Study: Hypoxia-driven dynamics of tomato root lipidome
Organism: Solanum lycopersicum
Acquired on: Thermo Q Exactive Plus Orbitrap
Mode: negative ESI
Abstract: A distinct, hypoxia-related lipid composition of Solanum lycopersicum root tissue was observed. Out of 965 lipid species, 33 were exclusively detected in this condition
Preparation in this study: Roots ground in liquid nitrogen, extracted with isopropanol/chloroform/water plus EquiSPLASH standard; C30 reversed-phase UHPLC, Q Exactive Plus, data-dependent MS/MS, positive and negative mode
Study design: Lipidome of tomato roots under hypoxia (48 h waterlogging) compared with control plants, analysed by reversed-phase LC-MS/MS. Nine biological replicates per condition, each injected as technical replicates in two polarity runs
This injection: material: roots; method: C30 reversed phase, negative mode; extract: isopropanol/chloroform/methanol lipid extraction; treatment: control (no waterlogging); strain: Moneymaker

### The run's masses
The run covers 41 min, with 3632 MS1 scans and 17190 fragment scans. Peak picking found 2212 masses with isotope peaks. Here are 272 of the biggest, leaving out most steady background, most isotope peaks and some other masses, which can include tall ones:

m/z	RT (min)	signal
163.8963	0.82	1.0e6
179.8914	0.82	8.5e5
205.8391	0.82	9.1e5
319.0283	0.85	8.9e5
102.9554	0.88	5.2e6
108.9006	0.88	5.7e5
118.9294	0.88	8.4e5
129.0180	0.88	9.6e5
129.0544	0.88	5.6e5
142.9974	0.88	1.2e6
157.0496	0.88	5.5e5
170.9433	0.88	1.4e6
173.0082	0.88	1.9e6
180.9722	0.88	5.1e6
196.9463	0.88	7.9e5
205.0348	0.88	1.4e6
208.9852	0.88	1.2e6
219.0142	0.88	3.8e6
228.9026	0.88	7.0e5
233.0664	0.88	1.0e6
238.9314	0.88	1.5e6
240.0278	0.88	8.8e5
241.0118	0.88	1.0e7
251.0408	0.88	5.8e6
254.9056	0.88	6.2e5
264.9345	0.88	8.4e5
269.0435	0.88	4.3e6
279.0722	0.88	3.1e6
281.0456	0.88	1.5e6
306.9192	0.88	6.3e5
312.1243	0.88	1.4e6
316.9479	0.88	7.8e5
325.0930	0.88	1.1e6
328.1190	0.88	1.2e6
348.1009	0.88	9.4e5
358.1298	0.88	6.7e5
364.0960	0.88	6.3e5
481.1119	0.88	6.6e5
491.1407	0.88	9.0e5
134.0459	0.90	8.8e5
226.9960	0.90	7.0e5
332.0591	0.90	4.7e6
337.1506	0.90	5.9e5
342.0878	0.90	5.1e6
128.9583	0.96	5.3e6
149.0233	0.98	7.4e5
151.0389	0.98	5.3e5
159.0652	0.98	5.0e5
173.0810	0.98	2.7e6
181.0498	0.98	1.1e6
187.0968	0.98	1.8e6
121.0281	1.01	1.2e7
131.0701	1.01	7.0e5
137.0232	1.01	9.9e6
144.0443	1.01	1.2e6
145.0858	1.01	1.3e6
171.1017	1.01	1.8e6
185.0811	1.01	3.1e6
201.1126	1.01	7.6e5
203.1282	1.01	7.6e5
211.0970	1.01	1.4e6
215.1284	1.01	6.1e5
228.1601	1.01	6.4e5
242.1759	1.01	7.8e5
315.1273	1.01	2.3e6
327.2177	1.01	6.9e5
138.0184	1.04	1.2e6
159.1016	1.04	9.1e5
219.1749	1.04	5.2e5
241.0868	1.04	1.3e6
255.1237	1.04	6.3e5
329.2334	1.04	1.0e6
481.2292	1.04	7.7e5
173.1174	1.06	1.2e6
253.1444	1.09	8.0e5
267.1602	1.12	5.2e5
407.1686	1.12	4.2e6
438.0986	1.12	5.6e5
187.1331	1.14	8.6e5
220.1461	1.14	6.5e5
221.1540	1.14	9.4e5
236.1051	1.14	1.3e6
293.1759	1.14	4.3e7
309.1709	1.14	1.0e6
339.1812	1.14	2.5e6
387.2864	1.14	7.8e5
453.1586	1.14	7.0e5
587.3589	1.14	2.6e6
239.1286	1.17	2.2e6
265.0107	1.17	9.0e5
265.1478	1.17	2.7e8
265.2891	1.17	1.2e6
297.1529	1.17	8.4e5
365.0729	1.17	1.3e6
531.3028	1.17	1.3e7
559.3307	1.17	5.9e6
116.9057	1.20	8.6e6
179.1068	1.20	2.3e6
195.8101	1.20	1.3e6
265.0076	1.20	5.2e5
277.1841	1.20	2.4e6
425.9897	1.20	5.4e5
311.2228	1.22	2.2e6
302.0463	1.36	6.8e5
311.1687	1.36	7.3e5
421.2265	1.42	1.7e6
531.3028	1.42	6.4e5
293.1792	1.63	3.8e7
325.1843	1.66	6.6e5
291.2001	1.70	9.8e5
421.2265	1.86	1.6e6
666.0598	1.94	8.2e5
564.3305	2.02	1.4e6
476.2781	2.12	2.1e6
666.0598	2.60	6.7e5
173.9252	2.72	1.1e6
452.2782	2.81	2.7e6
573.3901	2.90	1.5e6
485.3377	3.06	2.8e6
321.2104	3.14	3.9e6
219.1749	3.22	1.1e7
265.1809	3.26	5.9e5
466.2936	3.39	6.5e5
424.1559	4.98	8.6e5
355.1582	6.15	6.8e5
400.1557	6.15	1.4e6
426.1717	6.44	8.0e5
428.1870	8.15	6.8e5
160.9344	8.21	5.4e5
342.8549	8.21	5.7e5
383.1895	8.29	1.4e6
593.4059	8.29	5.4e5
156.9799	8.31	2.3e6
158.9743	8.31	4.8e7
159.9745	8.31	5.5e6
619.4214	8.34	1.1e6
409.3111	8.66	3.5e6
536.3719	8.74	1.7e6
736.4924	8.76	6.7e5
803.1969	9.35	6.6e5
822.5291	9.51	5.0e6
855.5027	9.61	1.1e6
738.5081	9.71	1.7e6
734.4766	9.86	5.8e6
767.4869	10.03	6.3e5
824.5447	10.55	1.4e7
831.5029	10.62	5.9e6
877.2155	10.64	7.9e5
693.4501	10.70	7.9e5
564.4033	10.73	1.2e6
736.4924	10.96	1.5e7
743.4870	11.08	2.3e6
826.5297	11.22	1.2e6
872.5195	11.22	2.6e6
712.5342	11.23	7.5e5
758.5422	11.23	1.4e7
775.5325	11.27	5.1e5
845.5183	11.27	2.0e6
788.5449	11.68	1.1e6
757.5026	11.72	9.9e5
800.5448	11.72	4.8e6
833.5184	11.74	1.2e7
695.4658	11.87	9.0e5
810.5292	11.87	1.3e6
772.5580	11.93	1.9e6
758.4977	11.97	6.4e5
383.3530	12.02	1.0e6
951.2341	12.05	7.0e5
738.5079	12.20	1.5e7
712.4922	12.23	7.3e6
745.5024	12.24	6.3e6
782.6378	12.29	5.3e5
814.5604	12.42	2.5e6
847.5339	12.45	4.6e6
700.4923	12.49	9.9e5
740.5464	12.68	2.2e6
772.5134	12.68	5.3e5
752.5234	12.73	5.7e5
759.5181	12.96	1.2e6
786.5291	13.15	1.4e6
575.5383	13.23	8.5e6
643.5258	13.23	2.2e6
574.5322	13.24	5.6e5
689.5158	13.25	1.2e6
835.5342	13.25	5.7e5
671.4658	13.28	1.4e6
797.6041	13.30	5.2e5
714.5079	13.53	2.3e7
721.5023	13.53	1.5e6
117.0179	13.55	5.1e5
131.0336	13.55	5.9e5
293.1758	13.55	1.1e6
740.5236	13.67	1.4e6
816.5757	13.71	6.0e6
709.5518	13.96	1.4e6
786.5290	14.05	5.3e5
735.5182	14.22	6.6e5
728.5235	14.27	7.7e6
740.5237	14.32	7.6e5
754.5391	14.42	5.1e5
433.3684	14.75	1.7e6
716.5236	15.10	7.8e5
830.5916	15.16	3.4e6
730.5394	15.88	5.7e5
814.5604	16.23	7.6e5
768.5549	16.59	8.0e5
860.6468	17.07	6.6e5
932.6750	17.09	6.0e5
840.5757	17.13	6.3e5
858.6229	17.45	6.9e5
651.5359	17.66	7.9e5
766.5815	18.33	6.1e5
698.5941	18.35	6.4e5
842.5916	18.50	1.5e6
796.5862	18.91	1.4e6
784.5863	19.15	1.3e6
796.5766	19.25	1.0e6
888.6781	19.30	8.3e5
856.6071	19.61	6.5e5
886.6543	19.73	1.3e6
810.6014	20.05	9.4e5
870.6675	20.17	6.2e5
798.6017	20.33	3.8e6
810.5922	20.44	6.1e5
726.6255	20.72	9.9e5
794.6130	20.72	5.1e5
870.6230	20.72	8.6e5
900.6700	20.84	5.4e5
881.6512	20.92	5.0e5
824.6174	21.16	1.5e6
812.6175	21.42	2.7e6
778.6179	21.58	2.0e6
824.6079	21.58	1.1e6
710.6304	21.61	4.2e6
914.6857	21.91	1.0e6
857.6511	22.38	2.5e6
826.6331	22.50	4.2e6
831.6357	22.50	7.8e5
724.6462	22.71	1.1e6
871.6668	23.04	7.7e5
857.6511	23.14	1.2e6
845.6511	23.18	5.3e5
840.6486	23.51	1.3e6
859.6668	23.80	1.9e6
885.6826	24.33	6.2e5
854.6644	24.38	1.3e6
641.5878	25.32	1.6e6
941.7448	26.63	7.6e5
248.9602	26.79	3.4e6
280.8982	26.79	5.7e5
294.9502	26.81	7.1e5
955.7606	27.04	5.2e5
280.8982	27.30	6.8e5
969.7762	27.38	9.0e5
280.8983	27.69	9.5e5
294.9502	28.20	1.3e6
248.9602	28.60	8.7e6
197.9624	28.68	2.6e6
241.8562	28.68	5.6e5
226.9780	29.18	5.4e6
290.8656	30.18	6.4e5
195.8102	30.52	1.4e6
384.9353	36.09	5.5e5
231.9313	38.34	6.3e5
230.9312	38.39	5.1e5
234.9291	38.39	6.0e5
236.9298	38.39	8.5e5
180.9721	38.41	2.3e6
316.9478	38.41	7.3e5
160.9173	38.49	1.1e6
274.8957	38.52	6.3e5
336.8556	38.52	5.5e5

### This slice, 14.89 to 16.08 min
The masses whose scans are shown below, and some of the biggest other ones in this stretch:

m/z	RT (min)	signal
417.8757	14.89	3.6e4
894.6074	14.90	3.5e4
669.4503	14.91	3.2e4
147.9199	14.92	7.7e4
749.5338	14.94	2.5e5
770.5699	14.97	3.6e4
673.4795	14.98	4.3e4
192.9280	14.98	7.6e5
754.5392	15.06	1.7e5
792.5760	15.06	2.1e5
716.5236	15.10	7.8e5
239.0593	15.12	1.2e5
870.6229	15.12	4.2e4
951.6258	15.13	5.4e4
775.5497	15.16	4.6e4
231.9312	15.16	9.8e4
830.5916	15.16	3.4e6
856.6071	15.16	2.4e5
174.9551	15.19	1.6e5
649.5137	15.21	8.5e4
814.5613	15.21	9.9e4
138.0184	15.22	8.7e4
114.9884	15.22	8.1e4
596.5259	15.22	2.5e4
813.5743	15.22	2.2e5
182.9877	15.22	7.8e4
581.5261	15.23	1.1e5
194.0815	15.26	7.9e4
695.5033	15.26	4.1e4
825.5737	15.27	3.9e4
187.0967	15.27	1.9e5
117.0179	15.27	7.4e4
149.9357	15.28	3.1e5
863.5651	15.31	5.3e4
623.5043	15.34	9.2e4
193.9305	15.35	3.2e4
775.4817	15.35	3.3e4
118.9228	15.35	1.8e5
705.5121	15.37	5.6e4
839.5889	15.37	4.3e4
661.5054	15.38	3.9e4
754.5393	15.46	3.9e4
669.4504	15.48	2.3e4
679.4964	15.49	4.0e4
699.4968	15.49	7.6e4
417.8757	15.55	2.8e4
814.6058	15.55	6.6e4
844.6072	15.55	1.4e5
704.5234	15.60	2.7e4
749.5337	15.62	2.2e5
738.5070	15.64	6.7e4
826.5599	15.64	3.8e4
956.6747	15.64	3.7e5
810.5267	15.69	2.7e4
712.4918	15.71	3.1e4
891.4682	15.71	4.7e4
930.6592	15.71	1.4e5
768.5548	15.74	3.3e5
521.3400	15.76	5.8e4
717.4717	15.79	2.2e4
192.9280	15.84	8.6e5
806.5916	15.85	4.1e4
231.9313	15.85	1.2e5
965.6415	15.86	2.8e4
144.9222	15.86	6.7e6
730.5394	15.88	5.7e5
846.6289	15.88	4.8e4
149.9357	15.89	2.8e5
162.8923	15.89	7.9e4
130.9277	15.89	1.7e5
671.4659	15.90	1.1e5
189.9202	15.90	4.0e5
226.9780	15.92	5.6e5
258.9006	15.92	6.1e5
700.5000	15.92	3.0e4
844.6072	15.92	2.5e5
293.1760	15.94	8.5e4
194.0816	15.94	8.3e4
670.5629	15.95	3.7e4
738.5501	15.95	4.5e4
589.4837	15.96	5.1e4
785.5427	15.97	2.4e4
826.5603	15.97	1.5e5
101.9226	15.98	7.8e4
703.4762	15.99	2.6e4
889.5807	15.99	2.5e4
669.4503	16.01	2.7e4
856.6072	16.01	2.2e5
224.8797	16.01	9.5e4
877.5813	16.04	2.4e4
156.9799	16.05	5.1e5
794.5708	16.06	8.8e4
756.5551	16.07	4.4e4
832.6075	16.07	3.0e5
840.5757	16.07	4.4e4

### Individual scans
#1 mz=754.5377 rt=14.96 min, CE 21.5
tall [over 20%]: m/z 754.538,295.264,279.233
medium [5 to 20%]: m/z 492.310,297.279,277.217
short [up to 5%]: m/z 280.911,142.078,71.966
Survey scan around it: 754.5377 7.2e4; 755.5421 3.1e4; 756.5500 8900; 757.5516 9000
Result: C42H77NO8P-; most likely C42H78NO8P as [M-H]-. No structure assigned. Estimated probability 0.99. Class: Glycerophospholipids.
Annotated peaks:
  754.538 precursor
  492.310 C24H47NO7P-
  295.264 C19H35O2-
  279.233 C18H31O2-
  277.217 C18H29O2-

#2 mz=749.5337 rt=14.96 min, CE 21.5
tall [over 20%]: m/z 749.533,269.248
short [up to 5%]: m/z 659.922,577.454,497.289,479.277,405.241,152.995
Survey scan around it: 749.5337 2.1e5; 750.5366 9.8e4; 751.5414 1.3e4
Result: phosphatidylglycerol (or its isomer BMP); PG 17:0_17:0; C40H79O10P; [M-H]-.
Annotated peaks:
  749.533 precursor
  497.289 C23H46O9P-
  479.277 C23H44O8P-
  405.241 C20H38O6P-
  269.248 C17H33O2-

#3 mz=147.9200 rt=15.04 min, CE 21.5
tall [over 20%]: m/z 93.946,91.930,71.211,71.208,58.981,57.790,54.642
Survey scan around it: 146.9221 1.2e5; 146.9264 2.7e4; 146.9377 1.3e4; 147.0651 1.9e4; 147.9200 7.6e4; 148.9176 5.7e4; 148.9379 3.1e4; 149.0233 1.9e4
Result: Reads as inorganic or metal-containing ion. This scan alone may not settle the call. Estimated probability 0.78.

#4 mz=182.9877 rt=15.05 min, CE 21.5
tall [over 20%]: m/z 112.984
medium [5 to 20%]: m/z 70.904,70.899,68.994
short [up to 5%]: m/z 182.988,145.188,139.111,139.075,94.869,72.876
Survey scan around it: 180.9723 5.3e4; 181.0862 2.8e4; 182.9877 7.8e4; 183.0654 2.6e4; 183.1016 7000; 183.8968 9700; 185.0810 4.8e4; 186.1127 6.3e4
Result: Reads as inorganic or metal-containing ion. Estimated probability 0.80.

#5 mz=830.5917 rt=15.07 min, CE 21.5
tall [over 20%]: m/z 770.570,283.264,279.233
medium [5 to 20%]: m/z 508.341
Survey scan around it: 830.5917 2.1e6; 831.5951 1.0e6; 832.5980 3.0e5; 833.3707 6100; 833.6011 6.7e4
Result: Level 3: PC 18:0_18:2 | C44H84NO8P | [M+HCOO]-.
Annotated peaks:
  770.570 C43H81NO8P- loss of C2H4O2
  508.341 C25H51NO7P-
  283.264 C18H35O2-
  279.233 C18H31O2-

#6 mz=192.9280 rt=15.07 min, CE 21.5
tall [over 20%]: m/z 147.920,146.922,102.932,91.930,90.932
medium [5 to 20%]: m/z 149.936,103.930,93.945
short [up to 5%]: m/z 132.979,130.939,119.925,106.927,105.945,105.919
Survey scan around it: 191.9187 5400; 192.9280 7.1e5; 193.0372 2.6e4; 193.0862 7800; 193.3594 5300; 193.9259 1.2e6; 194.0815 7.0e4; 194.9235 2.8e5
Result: Reads as inorganic or metal-containing ion. Estimated probability 0.80.

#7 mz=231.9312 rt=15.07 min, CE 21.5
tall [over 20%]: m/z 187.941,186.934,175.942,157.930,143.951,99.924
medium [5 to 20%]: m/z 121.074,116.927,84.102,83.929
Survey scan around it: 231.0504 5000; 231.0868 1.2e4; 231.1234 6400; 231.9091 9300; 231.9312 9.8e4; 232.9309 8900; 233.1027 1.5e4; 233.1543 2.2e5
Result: Reads as inorganic or metal-containing ion. Estimated probability 0.80.

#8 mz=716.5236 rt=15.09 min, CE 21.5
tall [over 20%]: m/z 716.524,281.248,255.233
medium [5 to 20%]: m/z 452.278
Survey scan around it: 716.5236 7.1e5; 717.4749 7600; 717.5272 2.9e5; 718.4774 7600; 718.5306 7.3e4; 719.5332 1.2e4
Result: C39H75NO8P-; most likely C39H76NO8P as [M-H]-. No structure assigned. Estimated probability 0.98. Class: Glycerophospholipids.
Annotated peaks:
  716.524 precursor
  452.278 C21H43NO7P-
  281.248 C18H33O2-
  255.233 C16H31O2-

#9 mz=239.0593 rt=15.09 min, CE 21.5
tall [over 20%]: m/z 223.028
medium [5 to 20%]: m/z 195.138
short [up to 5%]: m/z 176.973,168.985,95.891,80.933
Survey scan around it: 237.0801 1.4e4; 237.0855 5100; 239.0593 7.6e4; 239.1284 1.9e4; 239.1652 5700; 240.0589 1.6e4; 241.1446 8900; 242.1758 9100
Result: Ranked ion formulas (unconfirmed): C8H15O6S-, score 0.41; C11H12ClN2O2-, score 0.13.

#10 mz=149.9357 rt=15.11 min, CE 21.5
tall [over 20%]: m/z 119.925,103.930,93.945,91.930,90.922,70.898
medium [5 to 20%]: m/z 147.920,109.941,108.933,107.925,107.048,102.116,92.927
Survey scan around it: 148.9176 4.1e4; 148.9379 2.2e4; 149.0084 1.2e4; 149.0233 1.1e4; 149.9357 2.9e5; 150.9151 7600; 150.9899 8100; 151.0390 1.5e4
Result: Reads as inorganic or metal-containing ion. Estimated probability 0.80.

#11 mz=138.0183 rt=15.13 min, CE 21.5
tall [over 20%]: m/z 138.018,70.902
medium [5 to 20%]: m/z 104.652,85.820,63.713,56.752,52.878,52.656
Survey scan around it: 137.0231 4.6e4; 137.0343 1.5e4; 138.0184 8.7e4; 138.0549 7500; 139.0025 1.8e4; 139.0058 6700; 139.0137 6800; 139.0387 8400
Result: Reads as inorganic or metal-containing ion. This scan alone may not settle the call. Estimated probability 0.78.

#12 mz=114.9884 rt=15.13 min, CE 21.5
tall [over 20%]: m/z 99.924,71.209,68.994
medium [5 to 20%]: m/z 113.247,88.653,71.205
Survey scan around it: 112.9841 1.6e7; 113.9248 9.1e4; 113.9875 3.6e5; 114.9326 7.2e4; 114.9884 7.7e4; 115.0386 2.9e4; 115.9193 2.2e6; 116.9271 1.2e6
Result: Reads as inorganic or metal-containing ion. This scan alone may not settle the call. Estimated probability 0.78. The spectrum may be mixed.

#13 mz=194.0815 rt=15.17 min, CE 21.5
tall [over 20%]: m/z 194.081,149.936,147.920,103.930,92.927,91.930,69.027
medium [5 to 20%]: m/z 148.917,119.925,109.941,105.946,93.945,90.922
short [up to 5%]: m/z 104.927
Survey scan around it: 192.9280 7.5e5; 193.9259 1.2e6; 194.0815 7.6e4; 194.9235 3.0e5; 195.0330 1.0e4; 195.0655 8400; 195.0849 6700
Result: Reads as inorganic or metal-containing ion. Estimated probability 0.80. The spectrum may be mixed.

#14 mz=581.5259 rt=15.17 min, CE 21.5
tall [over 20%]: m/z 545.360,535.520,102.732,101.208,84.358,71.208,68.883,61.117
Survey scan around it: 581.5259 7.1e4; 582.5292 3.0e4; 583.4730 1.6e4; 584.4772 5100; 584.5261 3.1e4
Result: Best ion formula, uncertain: C35H69N2O4-. Some main peaks are unassigned, so the spectrum may be mixed.

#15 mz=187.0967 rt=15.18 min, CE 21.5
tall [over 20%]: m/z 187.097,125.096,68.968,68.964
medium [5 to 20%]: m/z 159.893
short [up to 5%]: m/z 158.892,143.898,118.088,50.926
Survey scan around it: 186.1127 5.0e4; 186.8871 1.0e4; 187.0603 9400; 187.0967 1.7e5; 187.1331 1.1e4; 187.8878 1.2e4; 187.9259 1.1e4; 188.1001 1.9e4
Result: Reads as inorganic or metal-containing ion. This scan alone may not settle the call. Estimated probability 0.78.

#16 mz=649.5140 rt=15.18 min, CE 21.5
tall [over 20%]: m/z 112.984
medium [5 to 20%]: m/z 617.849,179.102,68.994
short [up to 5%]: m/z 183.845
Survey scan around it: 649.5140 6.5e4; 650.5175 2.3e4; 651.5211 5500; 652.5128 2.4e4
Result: Reads as inorganic or metal-containing ion. Estimated probability 0.65.

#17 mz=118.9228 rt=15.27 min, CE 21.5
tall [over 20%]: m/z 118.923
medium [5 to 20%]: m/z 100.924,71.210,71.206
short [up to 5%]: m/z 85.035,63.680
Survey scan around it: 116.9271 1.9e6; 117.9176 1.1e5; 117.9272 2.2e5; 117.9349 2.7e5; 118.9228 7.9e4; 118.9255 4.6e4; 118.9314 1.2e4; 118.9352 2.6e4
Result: Reads as inorganic or metal-containing ion. This scan alone may not settle the call. Estimated probability 0.78. The spectrum may be mixed.

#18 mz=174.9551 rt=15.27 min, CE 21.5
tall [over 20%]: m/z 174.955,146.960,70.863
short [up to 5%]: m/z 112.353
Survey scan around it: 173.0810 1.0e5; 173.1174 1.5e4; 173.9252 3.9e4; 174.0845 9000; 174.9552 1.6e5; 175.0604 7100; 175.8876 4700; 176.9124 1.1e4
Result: Reads as inorganic or metal-containing ion. This scan alone may not settle the call. Estimated probability 0.78.

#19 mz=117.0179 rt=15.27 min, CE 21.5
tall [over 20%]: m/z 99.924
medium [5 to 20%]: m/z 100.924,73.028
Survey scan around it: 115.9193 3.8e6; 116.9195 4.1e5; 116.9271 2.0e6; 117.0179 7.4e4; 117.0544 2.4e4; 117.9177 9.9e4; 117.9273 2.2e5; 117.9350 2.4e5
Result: Reads as inorganic or metal-containing ion. Estimated probability 0.80. The spectrum may be mixed.

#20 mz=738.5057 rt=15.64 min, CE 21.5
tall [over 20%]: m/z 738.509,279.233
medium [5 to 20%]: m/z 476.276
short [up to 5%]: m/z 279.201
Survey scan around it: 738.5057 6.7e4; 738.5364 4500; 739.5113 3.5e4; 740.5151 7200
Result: [M-H]- of PE 36:4, C41H74NO8P. Estimated probability 0.97.
Annotated peaks:
  738.509 precursor
  279.233 C18H31O2-

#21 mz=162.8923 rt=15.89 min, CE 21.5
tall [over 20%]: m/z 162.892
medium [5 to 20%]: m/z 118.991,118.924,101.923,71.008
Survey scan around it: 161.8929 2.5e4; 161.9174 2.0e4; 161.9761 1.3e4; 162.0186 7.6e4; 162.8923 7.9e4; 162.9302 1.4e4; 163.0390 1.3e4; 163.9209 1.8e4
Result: Reads as inorganic or metal-containing ion. This scan alone may not settle the call. Estimated probability 0.78.

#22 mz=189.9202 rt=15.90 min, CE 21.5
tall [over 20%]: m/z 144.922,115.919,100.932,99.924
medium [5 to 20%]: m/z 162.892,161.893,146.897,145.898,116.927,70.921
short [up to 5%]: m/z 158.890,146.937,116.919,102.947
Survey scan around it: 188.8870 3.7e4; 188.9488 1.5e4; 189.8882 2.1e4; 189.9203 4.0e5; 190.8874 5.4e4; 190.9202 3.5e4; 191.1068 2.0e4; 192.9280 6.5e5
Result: Reads as inorganic or metal-containing ion. Estimated probability 0.80.

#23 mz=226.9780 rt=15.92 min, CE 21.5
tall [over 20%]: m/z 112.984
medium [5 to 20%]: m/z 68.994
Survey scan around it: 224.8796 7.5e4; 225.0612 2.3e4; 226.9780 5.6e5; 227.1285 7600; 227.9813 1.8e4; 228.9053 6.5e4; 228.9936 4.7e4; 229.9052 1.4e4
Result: Reads as inorganic or metal-containing ion. This scan alone may not settle the call. Estimated probability 0.78.

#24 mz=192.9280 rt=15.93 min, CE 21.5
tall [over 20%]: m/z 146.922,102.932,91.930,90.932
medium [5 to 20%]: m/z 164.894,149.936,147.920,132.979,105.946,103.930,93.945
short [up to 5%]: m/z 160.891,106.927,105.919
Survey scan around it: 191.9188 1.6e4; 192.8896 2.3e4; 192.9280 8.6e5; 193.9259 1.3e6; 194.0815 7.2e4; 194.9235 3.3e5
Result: Reads as inorganic or metal-containing ion. Estimated probability 0.80.

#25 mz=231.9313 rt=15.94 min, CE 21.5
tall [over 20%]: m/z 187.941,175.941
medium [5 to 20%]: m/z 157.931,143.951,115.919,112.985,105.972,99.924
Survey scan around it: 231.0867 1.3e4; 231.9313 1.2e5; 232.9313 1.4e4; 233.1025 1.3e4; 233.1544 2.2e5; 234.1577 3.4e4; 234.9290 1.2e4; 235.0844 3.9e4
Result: Reads as inorganic or metal-containing ion. Estimated probability 0.80.

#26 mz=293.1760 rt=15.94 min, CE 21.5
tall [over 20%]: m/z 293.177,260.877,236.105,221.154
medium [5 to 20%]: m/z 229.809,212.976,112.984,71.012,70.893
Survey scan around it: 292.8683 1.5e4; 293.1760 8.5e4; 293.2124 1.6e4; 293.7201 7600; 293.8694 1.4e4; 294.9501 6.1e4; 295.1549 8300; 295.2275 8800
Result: C17H25O4-; most likely C17H26O4 as [M-H]-. No structure assigned. This scan alone may not settle the call. Estimated probability 0.92.
Annotated peaks:
  293.177 precursor
  236.105 C13H16O4-•
  221.154 C14H21O2- loss of C3H4O2

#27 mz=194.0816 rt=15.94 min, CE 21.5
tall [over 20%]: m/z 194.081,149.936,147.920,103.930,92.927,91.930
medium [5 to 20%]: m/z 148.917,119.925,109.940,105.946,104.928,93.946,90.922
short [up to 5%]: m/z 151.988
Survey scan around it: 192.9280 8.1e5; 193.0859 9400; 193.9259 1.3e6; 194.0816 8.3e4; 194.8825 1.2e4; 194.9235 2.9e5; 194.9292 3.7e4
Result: Reads as inorganic or metal-containing ion. Estimated probability 0.80. The spectrum may be mixed.

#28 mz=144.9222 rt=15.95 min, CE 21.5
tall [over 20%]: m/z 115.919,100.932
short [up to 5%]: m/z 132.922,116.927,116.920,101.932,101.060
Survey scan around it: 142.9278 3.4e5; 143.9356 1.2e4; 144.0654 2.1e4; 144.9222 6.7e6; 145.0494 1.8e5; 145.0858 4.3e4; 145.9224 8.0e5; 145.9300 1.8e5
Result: Reads as inorganic or metal-containing ion. Estimated probability 0.80.

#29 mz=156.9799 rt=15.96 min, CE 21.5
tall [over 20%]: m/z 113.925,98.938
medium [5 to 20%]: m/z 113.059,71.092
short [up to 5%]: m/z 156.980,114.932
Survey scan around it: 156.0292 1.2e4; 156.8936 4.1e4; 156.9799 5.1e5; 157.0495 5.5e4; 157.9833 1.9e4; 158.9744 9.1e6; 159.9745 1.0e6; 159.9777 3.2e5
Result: Reads as inorganic or metal-containing ion. Estimated probability 0.80.

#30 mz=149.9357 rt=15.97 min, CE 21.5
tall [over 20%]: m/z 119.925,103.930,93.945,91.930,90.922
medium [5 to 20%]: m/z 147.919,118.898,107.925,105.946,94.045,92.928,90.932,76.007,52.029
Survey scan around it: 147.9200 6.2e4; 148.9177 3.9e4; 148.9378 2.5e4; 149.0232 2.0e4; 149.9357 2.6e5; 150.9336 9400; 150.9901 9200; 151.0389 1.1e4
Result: Reads as inorganic or metal-containing ion. Estimated probability 0.80.

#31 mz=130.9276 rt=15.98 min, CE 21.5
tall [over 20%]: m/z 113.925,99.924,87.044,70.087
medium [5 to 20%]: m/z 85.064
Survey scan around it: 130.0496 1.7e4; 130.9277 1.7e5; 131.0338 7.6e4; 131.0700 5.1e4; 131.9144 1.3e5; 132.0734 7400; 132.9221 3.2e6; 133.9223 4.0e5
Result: Reads as inorganic or metal-containing ion. This scan alone may not settle the call. Estimated probability 0.78.

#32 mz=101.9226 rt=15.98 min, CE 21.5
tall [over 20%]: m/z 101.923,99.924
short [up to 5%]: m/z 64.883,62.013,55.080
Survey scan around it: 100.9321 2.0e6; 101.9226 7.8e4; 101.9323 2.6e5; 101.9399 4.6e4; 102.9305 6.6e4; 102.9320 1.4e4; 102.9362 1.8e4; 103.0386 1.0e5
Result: Reads as inorganic or metal-containing ion. Estimated probability 0.65. The spectrum may be mixed.

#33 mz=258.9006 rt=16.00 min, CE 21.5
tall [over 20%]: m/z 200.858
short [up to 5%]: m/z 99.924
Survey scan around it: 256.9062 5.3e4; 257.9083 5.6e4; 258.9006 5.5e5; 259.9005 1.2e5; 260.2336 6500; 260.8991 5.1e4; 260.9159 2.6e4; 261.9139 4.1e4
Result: Reads as inorganic or metal-containing ion. This scan alone may not settle the call. Estimated probability 0.78.

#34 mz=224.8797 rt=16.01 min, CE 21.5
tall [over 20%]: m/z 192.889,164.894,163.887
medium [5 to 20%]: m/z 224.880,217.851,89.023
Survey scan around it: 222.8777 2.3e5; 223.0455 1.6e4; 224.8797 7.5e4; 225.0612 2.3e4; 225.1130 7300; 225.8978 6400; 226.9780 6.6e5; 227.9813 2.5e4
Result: Reads as inorganic or metal-containing ion. Estimated probability 0.80.

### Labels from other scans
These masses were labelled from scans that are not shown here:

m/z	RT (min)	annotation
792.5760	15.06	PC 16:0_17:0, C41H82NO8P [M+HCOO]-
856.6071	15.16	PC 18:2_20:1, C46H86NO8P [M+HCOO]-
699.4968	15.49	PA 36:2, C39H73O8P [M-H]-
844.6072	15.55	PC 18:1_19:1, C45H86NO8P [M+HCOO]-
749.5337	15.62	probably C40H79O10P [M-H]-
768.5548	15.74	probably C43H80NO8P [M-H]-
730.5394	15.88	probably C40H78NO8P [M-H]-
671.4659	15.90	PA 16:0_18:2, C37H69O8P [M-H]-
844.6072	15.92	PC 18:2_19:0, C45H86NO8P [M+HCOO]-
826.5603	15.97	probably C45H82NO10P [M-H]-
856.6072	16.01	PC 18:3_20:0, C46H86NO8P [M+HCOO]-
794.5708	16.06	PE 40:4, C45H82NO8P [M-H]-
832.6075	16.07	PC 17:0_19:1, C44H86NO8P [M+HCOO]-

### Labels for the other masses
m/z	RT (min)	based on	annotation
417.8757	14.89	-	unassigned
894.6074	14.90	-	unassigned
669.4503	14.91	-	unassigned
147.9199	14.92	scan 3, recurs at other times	probably an inorganic or metal-containing ion (perhaps background, or a peak's tail)
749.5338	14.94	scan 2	PG 17:0_17:0 or its isomer BMP, C40H79O10P [M-H]-
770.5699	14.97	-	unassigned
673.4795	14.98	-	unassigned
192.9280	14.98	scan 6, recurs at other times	probably an inorganic or metal-containing ion (perhaps background, or a peak's tail)
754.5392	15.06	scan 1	probably C42H78NO8P [M-H]-
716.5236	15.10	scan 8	probably C39H76NO8P [M-H]-
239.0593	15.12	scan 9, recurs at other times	unassigned (perhaps background, or a peak's tail)
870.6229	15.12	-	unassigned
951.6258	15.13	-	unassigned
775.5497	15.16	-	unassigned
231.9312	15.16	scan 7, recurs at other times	probably an inorganic or metal-containing ion (perhaps background, or a peak's tail)
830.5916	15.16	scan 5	PC 18:0_18:2, C44H84NO8P [M+HCOO]-
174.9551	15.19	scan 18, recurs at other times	probably an inorganic or metal-containing ion (perhaps background, or a peak's tail)
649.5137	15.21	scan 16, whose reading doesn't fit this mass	unassigned
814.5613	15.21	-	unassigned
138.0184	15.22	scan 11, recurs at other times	probably an inorganic or metal-containing ion (perhaps background, or a peak's tail)
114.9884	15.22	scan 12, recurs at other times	probably an inorganic or metal-containing ion (perhaps background, or a peak's tail)
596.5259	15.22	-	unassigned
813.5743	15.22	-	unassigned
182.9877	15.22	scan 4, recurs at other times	probably an inorganic or metal-containing ion (perhaps background, or a peak's tail)
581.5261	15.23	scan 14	tentatively C35H69N2O4- (the spectrum may be mixed)
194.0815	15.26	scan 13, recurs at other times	probably an inorganic or metal-containing ion (perhaps background, or a peak's tail)
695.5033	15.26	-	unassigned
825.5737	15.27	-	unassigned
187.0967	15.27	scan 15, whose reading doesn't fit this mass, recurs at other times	unassigned (perhaps background, or a peak's tail)
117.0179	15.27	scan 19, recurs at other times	probably an inorganic or metal-containing ion (perhaps background, or a peak's tail)
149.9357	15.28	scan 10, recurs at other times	probably an inorganic or metal-containing ion (perhaps background, or a peak's tail)
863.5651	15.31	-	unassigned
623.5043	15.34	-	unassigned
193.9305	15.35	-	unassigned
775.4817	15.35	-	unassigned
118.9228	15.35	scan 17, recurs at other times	probably an inorganic or metal-containing ion (perhaps background, or a peak's tail)
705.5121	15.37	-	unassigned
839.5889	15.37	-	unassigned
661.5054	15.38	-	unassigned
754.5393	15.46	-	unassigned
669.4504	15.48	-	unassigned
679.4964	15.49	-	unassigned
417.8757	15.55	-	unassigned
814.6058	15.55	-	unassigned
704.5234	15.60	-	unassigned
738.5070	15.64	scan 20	PE 36:4, C41H74NO8P [M-H]-
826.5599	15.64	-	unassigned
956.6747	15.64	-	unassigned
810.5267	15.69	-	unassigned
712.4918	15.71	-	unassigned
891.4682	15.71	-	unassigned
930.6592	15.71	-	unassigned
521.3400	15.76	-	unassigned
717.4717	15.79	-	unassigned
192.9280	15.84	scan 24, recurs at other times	probably an inorganic or metal-containing ion (perhaps background, or a peak's tail)
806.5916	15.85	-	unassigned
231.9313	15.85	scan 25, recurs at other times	probably an inorganic or metal-containing ion (perhaps background, or a peak's tail)
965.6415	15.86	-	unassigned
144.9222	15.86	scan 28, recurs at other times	probably an inorganic or metal-containing ion (perhaps background, or a peak's tail)
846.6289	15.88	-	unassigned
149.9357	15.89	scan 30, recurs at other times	probably an inorganic or metal-containing ion (perhaps background, or a peak's tail)
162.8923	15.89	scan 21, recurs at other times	probably an inorganic or metal-containing ion (perhaps background, or a peak's tail)
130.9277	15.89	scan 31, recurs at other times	probably an inorganic or metal-containing ion (perhaps background, or a peak's tail)
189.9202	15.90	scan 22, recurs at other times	probably an inorganic or metal-containing ion (perhaps background, or a peak's tail)
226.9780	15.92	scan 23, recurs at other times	probably an inorganic or metal-containing ion (perhaps background, or a peak's tail)
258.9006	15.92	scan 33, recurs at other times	probably an inorganic or metal-containing ion (perhaps background, or a peak's tail)
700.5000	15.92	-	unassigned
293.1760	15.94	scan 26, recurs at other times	probably C17H26O4 [M-H]- (perhaps background, or a peak's tail)
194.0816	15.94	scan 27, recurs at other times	probably an inorganic or metal-containing ion (perhaps background, or a peak's tail)
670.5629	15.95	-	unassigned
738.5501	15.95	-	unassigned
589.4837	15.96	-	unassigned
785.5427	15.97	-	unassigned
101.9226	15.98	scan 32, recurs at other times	probably an inorganic or metal-containing ion (perhaps background, or a peak's tail)
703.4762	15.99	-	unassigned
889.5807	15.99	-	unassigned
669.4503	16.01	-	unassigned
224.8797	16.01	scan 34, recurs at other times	probably an inorganic or metal-containing ion (perhaps background, or a peak's tail)
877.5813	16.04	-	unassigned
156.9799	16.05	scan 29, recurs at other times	probably an inorganic or metal-containing ion (perhaps background, or a peak's tail)
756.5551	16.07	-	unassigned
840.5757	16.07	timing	probably [M+HCOO]- of the molecule that gives 794.5708 (PE 40:4)

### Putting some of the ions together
- At 16.06 min, 2 masses probably come from one molecule, PE 40:4 (C45H82NO8P): 794.5708 [M-H]- and 840.5757 [M+HCOO]-.